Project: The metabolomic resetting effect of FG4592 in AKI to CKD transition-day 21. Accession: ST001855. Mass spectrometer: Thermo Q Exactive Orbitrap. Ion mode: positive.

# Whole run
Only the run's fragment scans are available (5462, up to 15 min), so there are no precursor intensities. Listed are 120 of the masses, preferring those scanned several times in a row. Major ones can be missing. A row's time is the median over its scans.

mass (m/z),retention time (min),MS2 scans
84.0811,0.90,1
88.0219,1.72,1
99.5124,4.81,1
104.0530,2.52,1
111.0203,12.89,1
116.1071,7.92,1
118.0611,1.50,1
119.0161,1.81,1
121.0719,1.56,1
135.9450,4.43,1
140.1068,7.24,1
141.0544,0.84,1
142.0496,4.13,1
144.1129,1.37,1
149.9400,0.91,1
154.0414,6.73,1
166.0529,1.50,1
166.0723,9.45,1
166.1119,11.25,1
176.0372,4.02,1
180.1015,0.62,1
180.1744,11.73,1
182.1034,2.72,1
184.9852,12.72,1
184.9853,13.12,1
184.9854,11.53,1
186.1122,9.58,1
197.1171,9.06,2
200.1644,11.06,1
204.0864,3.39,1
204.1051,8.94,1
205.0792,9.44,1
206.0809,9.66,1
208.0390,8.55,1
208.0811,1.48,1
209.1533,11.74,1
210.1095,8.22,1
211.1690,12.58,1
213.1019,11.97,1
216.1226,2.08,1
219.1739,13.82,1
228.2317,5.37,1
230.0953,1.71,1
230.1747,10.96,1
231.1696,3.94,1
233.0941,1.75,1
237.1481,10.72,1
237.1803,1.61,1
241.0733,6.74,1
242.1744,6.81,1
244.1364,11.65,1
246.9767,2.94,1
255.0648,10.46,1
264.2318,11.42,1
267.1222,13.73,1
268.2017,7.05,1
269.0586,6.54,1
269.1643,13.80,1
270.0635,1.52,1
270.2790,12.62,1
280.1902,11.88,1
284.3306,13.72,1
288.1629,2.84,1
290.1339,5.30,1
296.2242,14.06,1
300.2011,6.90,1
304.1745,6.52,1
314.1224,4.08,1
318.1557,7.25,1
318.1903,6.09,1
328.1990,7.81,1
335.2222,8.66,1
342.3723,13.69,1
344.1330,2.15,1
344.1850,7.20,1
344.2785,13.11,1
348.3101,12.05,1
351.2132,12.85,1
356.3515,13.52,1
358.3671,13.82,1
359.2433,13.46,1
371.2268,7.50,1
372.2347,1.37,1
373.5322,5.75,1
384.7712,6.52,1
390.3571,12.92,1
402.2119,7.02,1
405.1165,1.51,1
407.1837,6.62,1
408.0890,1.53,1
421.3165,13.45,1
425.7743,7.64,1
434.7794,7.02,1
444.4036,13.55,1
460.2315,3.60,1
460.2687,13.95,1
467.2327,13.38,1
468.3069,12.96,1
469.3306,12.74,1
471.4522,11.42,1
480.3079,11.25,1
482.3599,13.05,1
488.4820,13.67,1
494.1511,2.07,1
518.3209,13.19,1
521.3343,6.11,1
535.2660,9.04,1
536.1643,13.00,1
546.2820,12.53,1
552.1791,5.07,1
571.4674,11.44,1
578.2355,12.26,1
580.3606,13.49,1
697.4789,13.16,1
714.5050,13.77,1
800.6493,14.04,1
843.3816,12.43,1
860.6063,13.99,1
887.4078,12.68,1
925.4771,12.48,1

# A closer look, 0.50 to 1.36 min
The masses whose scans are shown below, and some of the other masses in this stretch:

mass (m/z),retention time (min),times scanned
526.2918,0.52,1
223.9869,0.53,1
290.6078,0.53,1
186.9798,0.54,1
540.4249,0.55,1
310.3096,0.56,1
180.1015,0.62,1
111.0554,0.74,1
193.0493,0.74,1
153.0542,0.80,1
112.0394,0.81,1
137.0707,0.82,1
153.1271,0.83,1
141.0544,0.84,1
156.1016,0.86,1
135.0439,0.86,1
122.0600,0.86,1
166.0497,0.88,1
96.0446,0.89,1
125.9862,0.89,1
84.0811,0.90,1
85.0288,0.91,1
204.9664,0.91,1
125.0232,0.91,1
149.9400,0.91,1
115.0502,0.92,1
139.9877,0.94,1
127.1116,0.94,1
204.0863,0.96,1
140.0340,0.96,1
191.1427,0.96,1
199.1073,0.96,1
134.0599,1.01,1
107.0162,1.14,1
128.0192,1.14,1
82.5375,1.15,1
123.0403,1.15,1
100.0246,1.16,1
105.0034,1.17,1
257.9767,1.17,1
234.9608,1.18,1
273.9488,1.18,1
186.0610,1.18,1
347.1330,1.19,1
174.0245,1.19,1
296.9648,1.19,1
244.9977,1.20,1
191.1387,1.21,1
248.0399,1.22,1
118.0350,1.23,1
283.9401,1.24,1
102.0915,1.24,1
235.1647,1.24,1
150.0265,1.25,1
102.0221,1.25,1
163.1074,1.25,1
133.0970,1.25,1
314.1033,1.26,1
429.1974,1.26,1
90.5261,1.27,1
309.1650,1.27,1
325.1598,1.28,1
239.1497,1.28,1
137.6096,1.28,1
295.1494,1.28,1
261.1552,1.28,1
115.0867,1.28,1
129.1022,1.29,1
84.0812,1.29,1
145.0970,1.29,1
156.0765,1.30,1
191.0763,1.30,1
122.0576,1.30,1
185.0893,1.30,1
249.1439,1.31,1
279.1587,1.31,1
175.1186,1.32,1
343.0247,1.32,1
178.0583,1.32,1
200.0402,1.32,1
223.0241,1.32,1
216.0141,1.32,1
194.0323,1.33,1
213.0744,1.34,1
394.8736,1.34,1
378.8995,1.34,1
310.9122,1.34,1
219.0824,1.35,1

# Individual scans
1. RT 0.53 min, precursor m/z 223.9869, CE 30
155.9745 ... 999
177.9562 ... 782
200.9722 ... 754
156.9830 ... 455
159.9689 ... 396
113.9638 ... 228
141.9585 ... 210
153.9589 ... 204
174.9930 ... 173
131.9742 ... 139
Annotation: Likely inorganic or metal-containing ion. Confidence 0.80.

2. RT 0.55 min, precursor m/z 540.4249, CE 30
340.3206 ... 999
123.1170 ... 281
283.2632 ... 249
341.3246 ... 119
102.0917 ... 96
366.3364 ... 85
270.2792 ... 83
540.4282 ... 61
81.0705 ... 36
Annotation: The ion is C31H58NO6+. Confidence 0.96. Class: Fatty Acyls.
Peak formulas, by exact mass:
- 540.4282 = C31H58NO6+ precursor
- 366.3364 = C23H44NO2+ (C8H14O4 lost)
- 340.3206 = C21H42NO2+
- 283.2632 = C18H35O2+
- 270.2792 = C17H36NO+
- 123.1170 = C9H15+
- 102.0917 = C5H12NO+

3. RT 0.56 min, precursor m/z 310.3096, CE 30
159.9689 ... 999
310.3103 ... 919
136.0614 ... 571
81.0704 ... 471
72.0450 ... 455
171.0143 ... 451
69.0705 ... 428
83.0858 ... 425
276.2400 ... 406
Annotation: Tentative composition C20H40NO+.

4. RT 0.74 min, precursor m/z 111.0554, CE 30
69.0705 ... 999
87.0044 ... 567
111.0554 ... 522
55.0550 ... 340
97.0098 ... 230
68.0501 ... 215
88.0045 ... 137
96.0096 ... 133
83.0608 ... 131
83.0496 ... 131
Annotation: Tentative composition C5H7N2O+. This spectrum alone may not be enough to confirm it. Some main peaks are unassigned, so the spectrum may be mixed. The spectrum may be mixed.

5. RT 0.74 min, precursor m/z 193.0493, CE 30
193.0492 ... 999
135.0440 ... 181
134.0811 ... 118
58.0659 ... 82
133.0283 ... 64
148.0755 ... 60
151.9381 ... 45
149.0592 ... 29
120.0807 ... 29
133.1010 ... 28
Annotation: Neutral losses: CO2 to 149.0592, C2H4O2 to 133.0283.

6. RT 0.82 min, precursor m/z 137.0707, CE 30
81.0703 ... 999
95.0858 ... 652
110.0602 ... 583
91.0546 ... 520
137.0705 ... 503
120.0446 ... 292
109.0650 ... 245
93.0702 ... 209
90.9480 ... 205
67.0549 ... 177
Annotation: The ion is C7H9N2O+. Confidence 0.99.
Peak formulas, by exact mass:
- 137.0705 = C7H9N2O+ precursor
- 120.0446 = C7H6NO+ (NH3 lost)
- 110.0602 = C6H8NO+ (HCN lost)
- 81.0703 = C6H9+ (CN2O lost)
- 67.0549 = C5H7+ (C2H2N2O lost)

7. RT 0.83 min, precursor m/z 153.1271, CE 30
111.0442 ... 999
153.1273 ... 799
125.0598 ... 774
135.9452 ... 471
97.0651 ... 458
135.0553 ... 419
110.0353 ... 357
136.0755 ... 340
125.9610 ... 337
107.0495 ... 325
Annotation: The ion is C10H17O+. The spectrum may be mixed.

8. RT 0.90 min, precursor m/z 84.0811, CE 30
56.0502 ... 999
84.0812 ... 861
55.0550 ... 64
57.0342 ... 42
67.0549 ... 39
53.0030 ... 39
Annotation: The ion is C5H10N+. Confidence 0.91.
Peak formulas, by exact mass:
- 84.0812 = C5H10N+ precursor
- 56.0502 = C3H6N+ (C2H4 lost)
- 55.0550 = C4H7+ (CH3N lost)
Chance of each structure for C5H9N [M+H]+:
- Pentanenitrile, CCCCC#N: 0.16
- 2-methyl-3-methylideneazetidine, C=C1CNC1C: 0.04
- not listed: 0.80

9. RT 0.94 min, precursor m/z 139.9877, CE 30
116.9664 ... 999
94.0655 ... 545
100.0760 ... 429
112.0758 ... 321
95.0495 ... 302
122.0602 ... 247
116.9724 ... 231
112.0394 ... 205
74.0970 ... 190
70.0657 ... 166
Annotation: No confident match or formula. The spectrum may be mixed.

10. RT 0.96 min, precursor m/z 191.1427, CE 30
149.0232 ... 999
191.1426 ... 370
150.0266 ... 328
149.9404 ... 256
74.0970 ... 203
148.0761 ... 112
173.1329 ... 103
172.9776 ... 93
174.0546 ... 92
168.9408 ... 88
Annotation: Tentative composition C13H19O+. Some main peaks are unassigned, so the spectrum may be mixed. The spectrum may be mixed.

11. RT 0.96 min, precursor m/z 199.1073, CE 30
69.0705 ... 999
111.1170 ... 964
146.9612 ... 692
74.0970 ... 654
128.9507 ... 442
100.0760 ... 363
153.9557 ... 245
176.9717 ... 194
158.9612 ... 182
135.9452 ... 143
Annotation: The ion is C9H15N2O3+. Confidence 0.90.
Peak formulas, by exact mass:
- 111.1170 = C8H15+ (CN2O3 lost)
- 100.0760 = C5H10NO+ (C4H5NO2 lost)
- 74.0970 = C4H12N+ (C5H3NO3 lost)
- 69.0705 = C5H9+ (C4H6N2O3 lost)

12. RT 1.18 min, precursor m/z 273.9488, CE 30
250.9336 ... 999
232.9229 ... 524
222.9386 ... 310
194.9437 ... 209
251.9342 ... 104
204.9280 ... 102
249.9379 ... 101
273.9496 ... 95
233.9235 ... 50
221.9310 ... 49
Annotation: Likely inorganic or metal-containing ion. Confidence 0.80.

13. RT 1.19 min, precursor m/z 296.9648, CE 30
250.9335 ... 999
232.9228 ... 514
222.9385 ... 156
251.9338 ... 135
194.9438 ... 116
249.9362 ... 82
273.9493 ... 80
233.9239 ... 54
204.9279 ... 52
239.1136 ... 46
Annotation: Likely inorganic or metal-containing ion. Confidence 0.80.

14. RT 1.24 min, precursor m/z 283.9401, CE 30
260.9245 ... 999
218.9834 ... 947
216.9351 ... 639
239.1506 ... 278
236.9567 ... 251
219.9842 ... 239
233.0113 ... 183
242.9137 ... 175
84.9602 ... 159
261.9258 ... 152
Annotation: Likely inorganic or metal-containing ion. Confidence 0.65.

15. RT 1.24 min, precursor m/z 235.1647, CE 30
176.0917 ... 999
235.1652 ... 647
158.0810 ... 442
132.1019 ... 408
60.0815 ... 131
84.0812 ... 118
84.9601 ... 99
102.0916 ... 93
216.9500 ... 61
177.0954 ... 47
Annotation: The ion is C10H23N2O4+. Confidence 0.92.
Peak formulas, by exact mass:
- 235.1652 = C10H23N2O4+ precursor
- 176.0917 = C7H14NO4+ (C3H9N lost)
- 158.0810 = C7H12NO3+
- 132.1019 = C6H14NO2+ (C4H9NO2 lost)
- 102.0916 = C5H12NO+ (C5H11NO3 lost)
- 84.0812 = C5H10N+ (C5H13NO4 lost)
- 60.0815 = C3H10N+ (C7H13NO4 lost)

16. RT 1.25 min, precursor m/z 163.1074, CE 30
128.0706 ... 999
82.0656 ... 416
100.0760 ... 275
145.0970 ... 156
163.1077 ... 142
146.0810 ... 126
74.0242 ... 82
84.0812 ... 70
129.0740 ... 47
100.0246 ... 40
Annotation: [M+H]+ of 5-hydroxylysine (C6H14N2O3); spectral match. NCC(O)CCC(N)C(=O)O.
Peak formulas, by exact mass:
- 163.1077 = C6H15N2O3+ precursor
- 146.0810 = C6H12NO3+ (NH3 lost)
- 145.0970 = C6H13N2O2+ (H2O lost)
- 128.0706 = C6H10NO2+ (H2O + NH3 lost)
- 100.0760 = C5H10NO+ (CH5NO2 lost)
- 84.0812 = C5H10N+ (CH5NO3 lost)
- 82.0656 = C5H8N+
- 74.0242 = C2H4NO2+ (C4H11NO lost)

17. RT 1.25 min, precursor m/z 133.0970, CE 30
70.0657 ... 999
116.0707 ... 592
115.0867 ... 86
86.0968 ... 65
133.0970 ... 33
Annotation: Likely Ornithine, NCCCC(N)C(=O)O (C5H12N2O2, [M+H]+). Confidence 0.83. Class: Carboxylic acids and derivatives.
Peak formulas, by exact mass:
- 133.0970 = C5H13N2O2+ precursor
- 116.0707 = C5H10NO2+ (NH3 lost)
- 115.0867 = C5H11N2O+ (H2O lost)
- 70.0657 = C4H8N+ (CH5NO2 lost)
Chance of each structure for C5H12N2O2 [M+H]+:
- Ornithine, NCCCC(N)C(=O)O: 0.83
- not listed: 0.17

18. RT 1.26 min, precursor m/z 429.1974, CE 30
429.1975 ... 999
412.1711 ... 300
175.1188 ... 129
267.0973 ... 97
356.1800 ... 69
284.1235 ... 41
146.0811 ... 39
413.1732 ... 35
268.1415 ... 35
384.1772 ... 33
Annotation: Formula C18H28N4O8 ([M+H]+), rings plus double bonds: 7. No structure assigned.
Peak formulas, by exact mass:
- 429.1975 = C18H29N4O8+ precursor
- 412.1711 = C18H26N3O8+ (NH3 lost)
- 384.1772 = C17H26N3O7+ (CH3NO lost)
- 268.1415 = C13H20N2O4+•
- 267.0973 = C12H15N2O5+ (C6H14N2O3 lost)
- 175.1188 = C6H15N4O2+
- 146.0811 = C6H12NO3+

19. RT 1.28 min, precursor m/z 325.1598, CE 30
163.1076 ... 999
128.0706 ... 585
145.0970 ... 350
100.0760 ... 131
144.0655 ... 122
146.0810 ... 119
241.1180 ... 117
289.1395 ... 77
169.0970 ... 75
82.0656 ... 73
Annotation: Likely 5-(beta-galactosyloxy)-lysine, NCC(CCC(N)C(=O)O)OC1OC(CO)C(O)C(O)C1O or a close isomer (C12H24N2O8, [M+H]+). Confidence 0.72.
Peak formulas, by exact mass:
- 289.1395 = C12H21N2O6+ (2 H2O lost)
- 241.1180 = C11H17N2O4+
- 169.0970 = C8H13N2O2+
- 163.1076 = C6H15N2O3+ (C6H10O5 lost)
- 146.0810 = C6H12NO3+ (C6H13NO5 lost)
- 145.0970 = C6H13N2O2+ (C6H12O6 lost)
- 144.0655 = C6H10NO3+ (C6H15NO5 lost)
- 128.0706 = C6H10NO2+ (C6H15NO6 lost)
- 100.0760 = C5H10NO+
- 82.0656 = C5H8N+

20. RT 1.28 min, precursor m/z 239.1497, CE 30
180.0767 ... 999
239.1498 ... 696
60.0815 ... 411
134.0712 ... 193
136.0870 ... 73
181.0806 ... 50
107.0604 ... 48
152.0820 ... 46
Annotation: The ion is C11H19N4O2+. Confidence 0.98. Class: Carboxylic acids and derivatives.
Peak formulas, by exact mass:
- 239.1498 = C11H19N4O2+ precursor
- 180.0767 = C8H10N3O2+ (C3H9N lost)
- 152.0820 = C7H10N3O+ (C4H9NO lost)
- 136.0870 = C7H10N3+ (C4H9NO2 lost)
- 134.0712 = C7H8N3+ (C4H11NO2 lost)
- 107.0604 = C6H7N2+ (C5H12N2O2 lost)
- 60.0815 = C3H10N+ (C8H9N3O2 lost)

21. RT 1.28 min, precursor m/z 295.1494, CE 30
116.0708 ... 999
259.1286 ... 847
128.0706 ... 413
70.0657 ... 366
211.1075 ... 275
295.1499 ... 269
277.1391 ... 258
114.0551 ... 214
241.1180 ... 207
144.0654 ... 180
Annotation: Likely formula C11H22N2O7 ([M+H]+, ion C11H23N2O7+). Confidence 0.93.
Peak formulas, by exact mass:
- 295.1499 = C11H23N2O7+ precursor
- 277.1391 = C11H21N2O6+ (H2O lost)
- 259.1286 = C11H19N2O5+ (2 H2O lost)
- 241.1180 = C11H17N2O4+ (3 H2O lost)
- 211.1075 = C10H15N2O3+
- 144.0654 = C6H10NO3+ (C5H13NO4 lost)
- 128.0706 = C6H10NO2+ (C5H13NO5 lost)
- 116.0708 = C5H10NO2+ (C6H13NO5 lost)
- 114.0551 = C5H8NO2+ (C6H15NO5 lost)
- 70.0657 = C4H8N+
Chance of each structure for C11H22N2O7 [M+H]+:
- NC(CCCNCC(=O)C(O)C(O)C(O)CO)C(=O)O (in silico): 0.08
- NC(CCCNC(C=O)C(O)C(O)C(O)CO)C(=O)O (in silico): 0.03
- not listed: 0.89

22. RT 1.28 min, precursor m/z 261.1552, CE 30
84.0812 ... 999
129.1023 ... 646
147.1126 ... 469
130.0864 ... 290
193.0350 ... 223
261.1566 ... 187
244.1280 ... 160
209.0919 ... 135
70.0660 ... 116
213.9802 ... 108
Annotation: [M+H]+ of C10H20N4O4; a weak lead is Asparaginyl-Lysine, NCCCCC(NC(=O)C(N)CC(N)=O)C(=O)O or something close to it. Confidence 0.62.
Peak formulas, by exact mass:
- 261.1566 = C10H21N4O4+ precursor
- 147.1126 = C6H15N2O2+ (C4H6N2O2 lost)
- 130.0864 = C6H12NO2+ (C4H9N3O2 lost)
- 129.1023 = C6H13N2O+ (C4H8N2O3 lost)
- 84.0812 = C5H10N+ (C5H11N3O4 lost)
- 70.0660 = C4H8N+ (C6H13N3O4 lost)

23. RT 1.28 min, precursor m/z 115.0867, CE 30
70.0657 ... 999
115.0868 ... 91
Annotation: Appears at about the same time as scan 17, and together they fit one molecule, C5H12N2O2, as [M+H]+ there and [M+H-H2O]+ here. The ion is then C5H11N2O+.
Peak formulas, by exact mass:
- 115.0868 = C5H11N2O+ precursor
- 70.0657 = C4H8N+ (CH3NO lost)
Chance of each structure:
- 3-aminopiperidin-2-one, NC1CCCNC1=O as [M+H]+: 0.34
- Ornithine, NCCCC(N)C(=O)O as [M+H-H2O]+: 0.28
- prolinamide, NC(=O)C1CCCN1 as [M+H]+: 0.07
- not listed: 0.31

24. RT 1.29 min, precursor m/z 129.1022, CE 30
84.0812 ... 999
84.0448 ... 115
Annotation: Likely formula C6H12N2O ([M+H]+, ion C6H13N2O+). Confidence 0.70.
Peak formulas, by exact mass:
- 84.0812 = C5H10N+ (CH3NO lost)
- 84.0448 = C4H6NO+ (C2H7N lost)
Chance of each structure for C6H12N2O [M+H]+:
- 5-(dimethylamino)pyrrolidin-2-one, CN(C)C1CCC(=O)N1: 0.08
- NC1CCCCNC1=O: 0.06
- not listed: 0.86

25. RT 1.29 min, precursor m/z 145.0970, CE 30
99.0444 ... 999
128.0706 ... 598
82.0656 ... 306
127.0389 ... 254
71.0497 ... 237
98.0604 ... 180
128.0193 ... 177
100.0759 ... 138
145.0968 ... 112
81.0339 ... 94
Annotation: Likely formula C6H12N2O2 ([M+H]+, ion C6H13N2O2+). Confidence 0.84. The spectrum may be mixed.
Peak formulas, by exact mass:
- 145.0968 = C6H13N2O2+ precursor
- 128.0706 = C6H10NO2+ (NH3 lost)
- 100.0759 = C5H10NO+ (CH3NO lost)
- 99.0444 = C5H7O2+ (CH6N2 lost)
- 98.0604 = C5H8NO+ (CH5NO lost)
- 82.0656 = C5H8N+ (CH5NO2 lost)
- 81.0339 = C5H5O+
- 71.0497 = C4H7O+ (C2H6N2O lost)

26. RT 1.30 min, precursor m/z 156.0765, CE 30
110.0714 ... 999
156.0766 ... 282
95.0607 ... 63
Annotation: The ion is C6H10N3O2+. Confidence 1.00. Class: Carboxylic acids and derivatives.
Peak formulas, by exact mass:
- 156.0766 = C6H10N3O2+ precursor
- 110.0714 = C5H8N3+ (CH2O2 lost)
- 95.0607 = C5H7N2+ (CH3NO2 lost)

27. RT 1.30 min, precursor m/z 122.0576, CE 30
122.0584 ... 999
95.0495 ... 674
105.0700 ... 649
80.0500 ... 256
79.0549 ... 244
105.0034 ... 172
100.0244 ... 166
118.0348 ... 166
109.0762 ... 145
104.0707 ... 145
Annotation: By mass alone: 80.0500 C5H6N+.

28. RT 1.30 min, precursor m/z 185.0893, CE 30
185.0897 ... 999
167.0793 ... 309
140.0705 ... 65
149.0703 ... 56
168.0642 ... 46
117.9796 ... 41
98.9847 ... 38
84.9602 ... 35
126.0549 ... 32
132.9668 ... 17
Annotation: Comes out with scan 16, and the two masses fit one molecule, C6H14N2O3, as [M+H]+ there and [M+Na]+ here. That would make the ion C6H14N2NaO3+.
Peak formulas, by exact mass:
- 185.0897 = C6H14N2NaO3+ precursor
- 168.0642 = C6H11NNaO3+ (NH3 lost)
- 167.0793 = C6H12N2NaO2+ (H2O lost)
- 126.0549 = C6H8NO2+

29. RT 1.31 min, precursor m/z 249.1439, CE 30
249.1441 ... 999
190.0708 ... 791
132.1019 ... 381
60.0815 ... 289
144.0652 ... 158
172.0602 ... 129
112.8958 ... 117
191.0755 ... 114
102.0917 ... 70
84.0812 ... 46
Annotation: Tentative composition C10H21N2O5+. Confidence 0.73.
Peak formulas, by exact mass:
- 249.1441 = C10H21N2O5+ precursor
- 190.0708 = C7H12NO5+ (C3H9N lost)
- 172.0602 = C7H10NO4+
- 144.0652 = C6H10NO3+ (C4H11NO2 lost)
- 132.1019 = C6H14NO2+ (C4H7NO3 lost)
- 102.0917 = C5H12NO+ (C5H9NO4 lost)
- 84.0812 = C5H10N+ (C5H11NO5 lost)
- 60.0815 = C3H10N+ (C7H11NO5 lost)

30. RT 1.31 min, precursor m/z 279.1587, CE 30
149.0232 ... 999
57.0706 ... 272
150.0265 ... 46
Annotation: [M+H]+ of C16H22O4; a weak lead is Dibutyl phthalate, CCCCOC(=O)c1ccccc1C(=O)OCCCC or something close to it. Confidence 0.55.
Peak formulas, by exact mass:
- 149.0232 = C8H5O3+ (C8H18O lost)
- 57.0706 = C4H9+

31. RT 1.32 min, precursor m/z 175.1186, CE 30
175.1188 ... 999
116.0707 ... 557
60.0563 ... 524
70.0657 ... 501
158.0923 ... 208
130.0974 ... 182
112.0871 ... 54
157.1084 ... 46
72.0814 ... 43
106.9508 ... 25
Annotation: Level 2: Arginine | C6H14N4O2 | [M+H]+ | N=C(N)NCCCC(N)C(=O)O.
Peak formulas, by exact mass:
- 175.1188 = C6H15N4O2+ precursor
- 158.0923 = C6H12N3O2+ (NH3 lost)
- 157.1084 = C6H13N4O+ (H2O lost)
- 130.0974 = C5H12N3O+ (CH3NO lost)
- 116.0707 = C5H10NO2+ (piece *CCCC(N)C(=O)O)
- 112.0871 = C5H10N3+ (CH5NO2 lost)
- 72.0814 = C4H10N+ (C2H5N3O2 lost)
- 70.0657 = C4H8N+ (C2H7N3O2 lost)

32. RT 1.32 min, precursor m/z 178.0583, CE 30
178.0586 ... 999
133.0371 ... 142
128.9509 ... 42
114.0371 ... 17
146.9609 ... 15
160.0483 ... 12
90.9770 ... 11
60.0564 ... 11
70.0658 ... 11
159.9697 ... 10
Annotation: [M+Na]+ of C6H9N3O2; a weak lead is histidine, NC(Cc1c[nH]cn1)C(=O)O or something close to it. Confidence 0.51. Class: Carboxylic acids and derivatives.
Peak formulas, by exact mass:
- 178.0586 = C6H9N3NaO2+ precursor
- 160.0483 = C6H7N3NaO+ (H2O lost)
- 133.0371 = C5H6N2NaO+ (CH3NO lost)
- 70.0658 = C4H8N+ (C2HN2NaO2 lost)
Chance of each structure for C6H9N3O2 [M+Na]+:
- histidine, NC(Cc1c[nH]cn1)C(=O)O: 0.45
- NC(Cc1cn2n1C2)C(=O)O: 0.03
- not listed: 0.52

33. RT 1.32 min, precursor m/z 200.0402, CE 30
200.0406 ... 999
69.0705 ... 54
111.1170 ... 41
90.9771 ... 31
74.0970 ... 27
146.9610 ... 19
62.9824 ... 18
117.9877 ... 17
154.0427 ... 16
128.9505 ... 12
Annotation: Elutes with scan 32, and together they fit one molecule, C6H9N3O2, as [M+Na]+ there and [M+2Na-H]+ here. From this scan alone: No confident match or formula.

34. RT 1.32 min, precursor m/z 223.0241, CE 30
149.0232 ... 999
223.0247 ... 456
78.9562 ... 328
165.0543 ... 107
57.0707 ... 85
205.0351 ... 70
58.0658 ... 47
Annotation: Tentative composition C10H7O6+. Confidence 0.77.
Peak formulas, by exact mass:
- 223.0247 = C10H7O6+ precursor
- 149.0232 = C8H5O3+ (C2H2O3 lost)

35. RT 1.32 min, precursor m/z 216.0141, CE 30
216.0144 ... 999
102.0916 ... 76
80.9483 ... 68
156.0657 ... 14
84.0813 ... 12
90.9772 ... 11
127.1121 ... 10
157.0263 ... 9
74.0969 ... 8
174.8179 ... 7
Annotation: The ion is C6H8KN3NaO2+. This ion alone may not settle the call.

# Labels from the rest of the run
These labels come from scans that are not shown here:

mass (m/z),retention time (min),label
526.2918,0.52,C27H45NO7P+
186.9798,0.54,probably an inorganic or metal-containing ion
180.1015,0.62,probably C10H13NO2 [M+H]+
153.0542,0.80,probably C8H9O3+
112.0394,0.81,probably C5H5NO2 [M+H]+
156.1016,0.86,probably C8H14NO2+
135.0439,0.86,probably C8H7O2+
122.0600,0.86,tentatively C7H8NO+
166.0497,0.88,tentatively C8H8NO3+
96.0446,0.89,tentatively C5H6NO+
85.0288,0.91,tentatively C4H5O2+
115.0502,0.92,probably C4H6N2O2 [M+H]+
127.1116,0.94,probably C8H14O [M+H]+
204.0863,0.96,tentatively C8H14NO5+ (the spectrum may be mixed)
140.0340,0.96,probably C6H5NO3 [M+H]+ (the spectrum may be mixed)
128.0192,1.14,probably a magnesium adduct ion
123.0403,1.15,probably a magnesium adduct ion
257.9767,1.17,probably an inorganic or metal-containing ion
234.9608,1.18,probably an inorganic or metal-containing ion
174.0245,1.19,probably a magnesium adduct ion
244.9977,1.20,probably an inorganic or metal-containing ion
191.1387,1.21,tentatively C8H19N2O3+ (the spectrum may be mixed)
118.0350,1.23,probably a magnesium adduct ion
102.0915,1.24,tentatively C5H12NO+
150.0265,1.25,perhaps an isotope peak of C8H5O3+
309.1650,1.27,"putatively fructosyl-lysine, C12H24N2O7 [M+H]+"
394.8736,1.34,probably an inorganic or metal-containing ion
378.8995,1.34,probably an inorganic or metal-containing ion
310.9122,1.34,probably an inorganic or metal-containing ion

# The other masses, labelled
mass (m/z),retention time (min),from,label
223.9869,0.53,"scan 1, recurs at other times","probably an inorganic or metal-containing ion (perhaps background, or a peak's tail)"
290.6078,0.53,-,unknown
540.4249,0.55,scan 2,C31H58NO6+
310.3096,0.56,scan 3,tentatively C20H40NO+
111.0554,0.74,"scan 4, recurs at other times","tentatively C5H7N2O+ (the spectrum may be mixed) (perhaps background, or a peak's tail)"
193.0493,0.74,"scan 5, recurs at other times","unknown (perhaps background, or a peak's tail)"
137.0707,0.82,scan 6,C7H9N2O+
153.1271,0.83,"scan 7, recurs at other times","probably C10H17O+ (the spectrum may be mixed) (perhaps background, or a peak's tail)"
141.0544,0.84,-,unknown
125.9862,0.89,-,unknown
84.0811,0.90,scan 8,C5H10N+
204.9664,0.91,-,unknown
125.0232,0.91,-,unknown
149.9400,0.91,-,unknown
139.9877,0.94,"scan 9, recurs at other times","unknown (perhaps background, or a peak's tail)"
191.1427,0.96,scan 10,tentatively C13H19O+ (the spectrum may be mixed)
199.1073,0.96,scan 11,C9H15N2O3+
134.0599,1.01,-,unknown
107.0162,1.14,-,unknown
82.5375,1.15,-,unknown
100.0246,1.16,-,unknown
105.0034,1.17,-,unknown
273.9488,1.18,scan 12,probably an inorganic or metal-containing ion
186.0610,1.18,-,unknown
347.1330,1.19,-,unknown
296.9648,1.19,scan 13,probably an inorganic or metal-containing ion
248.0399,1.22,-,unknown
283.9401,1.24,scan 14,probably an inorganic or metal-containing ion
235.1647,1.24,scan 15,C10H23N2O4+
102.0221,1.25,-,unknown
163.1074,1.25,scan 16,"putatively 5-hydroxylysine, C6H14N2O3 [M+H]+"
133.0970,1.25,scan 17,"likely Ornithine, C5H12N2O2 [M+H]+"
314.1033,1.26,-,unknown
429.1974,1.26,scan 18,probably C18H28N4O8 [M+H]+
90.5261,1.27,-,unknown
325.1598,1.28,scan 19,"likely 5-(beta-galactosyloxy)-lysine or an isomer, C12H24N2O8 [M+H]+"
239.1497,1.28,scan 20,C11H19N4O2+
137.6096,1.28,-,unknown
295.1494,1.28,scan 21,probably C11H22N2O7 [M+H]+
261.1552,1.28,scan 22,"tentatively Asparaginyl-Lysine or an isomer, C10H20N4O4 [M+H]+"
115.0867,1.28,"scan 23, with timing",probably [M+H-H2O]+ of the molecule that gives 133.0970 (likely Ornithine)
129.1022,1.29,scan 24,probably C6H12N2O [M+H]+
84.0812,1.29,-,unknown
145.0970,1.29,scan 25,probably C6H12N2O2 [M+H]+ (the spectrum may be mixed)
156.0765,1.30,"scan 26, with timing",probably [M+H]+ of the molecule that gives 178.0583 (tentatively histidine or an isomer)
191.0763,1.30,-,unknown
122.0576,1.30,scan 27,unknown
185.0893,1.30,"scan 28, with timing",probably [M+Na]+ of the molecule that gives 163.1074 (putatively 5-hydroxylysine)
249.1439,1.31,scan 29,tentatively C10H21N2O5+
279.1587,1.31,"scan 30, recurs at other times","tentatively Dibutyl phthalate or an isomer, C16H22O4 [M+H]+, usually a lab contaminant (perhaps background, or a peak's tail)"
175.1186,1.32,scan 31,"putatively Arginine, C6H14N4O2 [M+H]+"
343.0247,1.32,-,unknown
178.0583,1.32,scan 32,"tentatively histidine or an isomer, C6H9N3O2 [M+Na]+"
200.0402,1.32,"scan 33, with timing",probably [M+2Na-H]+ of the molecule that gives 178.0583 (tentatively histidine or an isomer)
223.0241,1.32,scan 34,tentatively C10H7O6+
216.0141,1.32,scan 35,probably C6H8KN3NaO2+
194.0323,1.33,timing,probably [M+K]+ of the molecule that gives 178.0583 (tentatively histidine or an isomer)
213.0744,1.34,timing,probably [M+K]+ of the molecule that gives 175.1186 (putatively Arginine)
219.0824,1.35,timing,probably [M+2Na-H]+ of the molecule that gives 175.1186 (putatively Arginine)

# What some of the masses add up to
- At 1.25 min, 2 masses probably come from one molecule, putatively 5-hydroxylysine (C6H14N2O3): 163.1074 [M+H]+ and 185.0893 [M+Na]+.
- At 1.25 min, 2 masses probably come from one molecule, likely Ornithine (C5H12N2O2): 133.0970 [M+H]+ and 115.0867 [M+H-H2O]+.
- At 1.32 min, 3 masses probably come from one molecule, putatively Arginine (C6H14N4O2): 175.1186 [M+H]+, 213.0744 [M+K]+ and 219.0824 [M+2Na-H]+.
- At 1.32 min, 4 masses probably come from one molecule, tentatively histidine or an isomer (C6H9N3O2): 178.0583 [M+Na]+, 156.0765 [M+H]+, 194.0323 [M+K]+ and 200.0402 [M+2Na-H]+.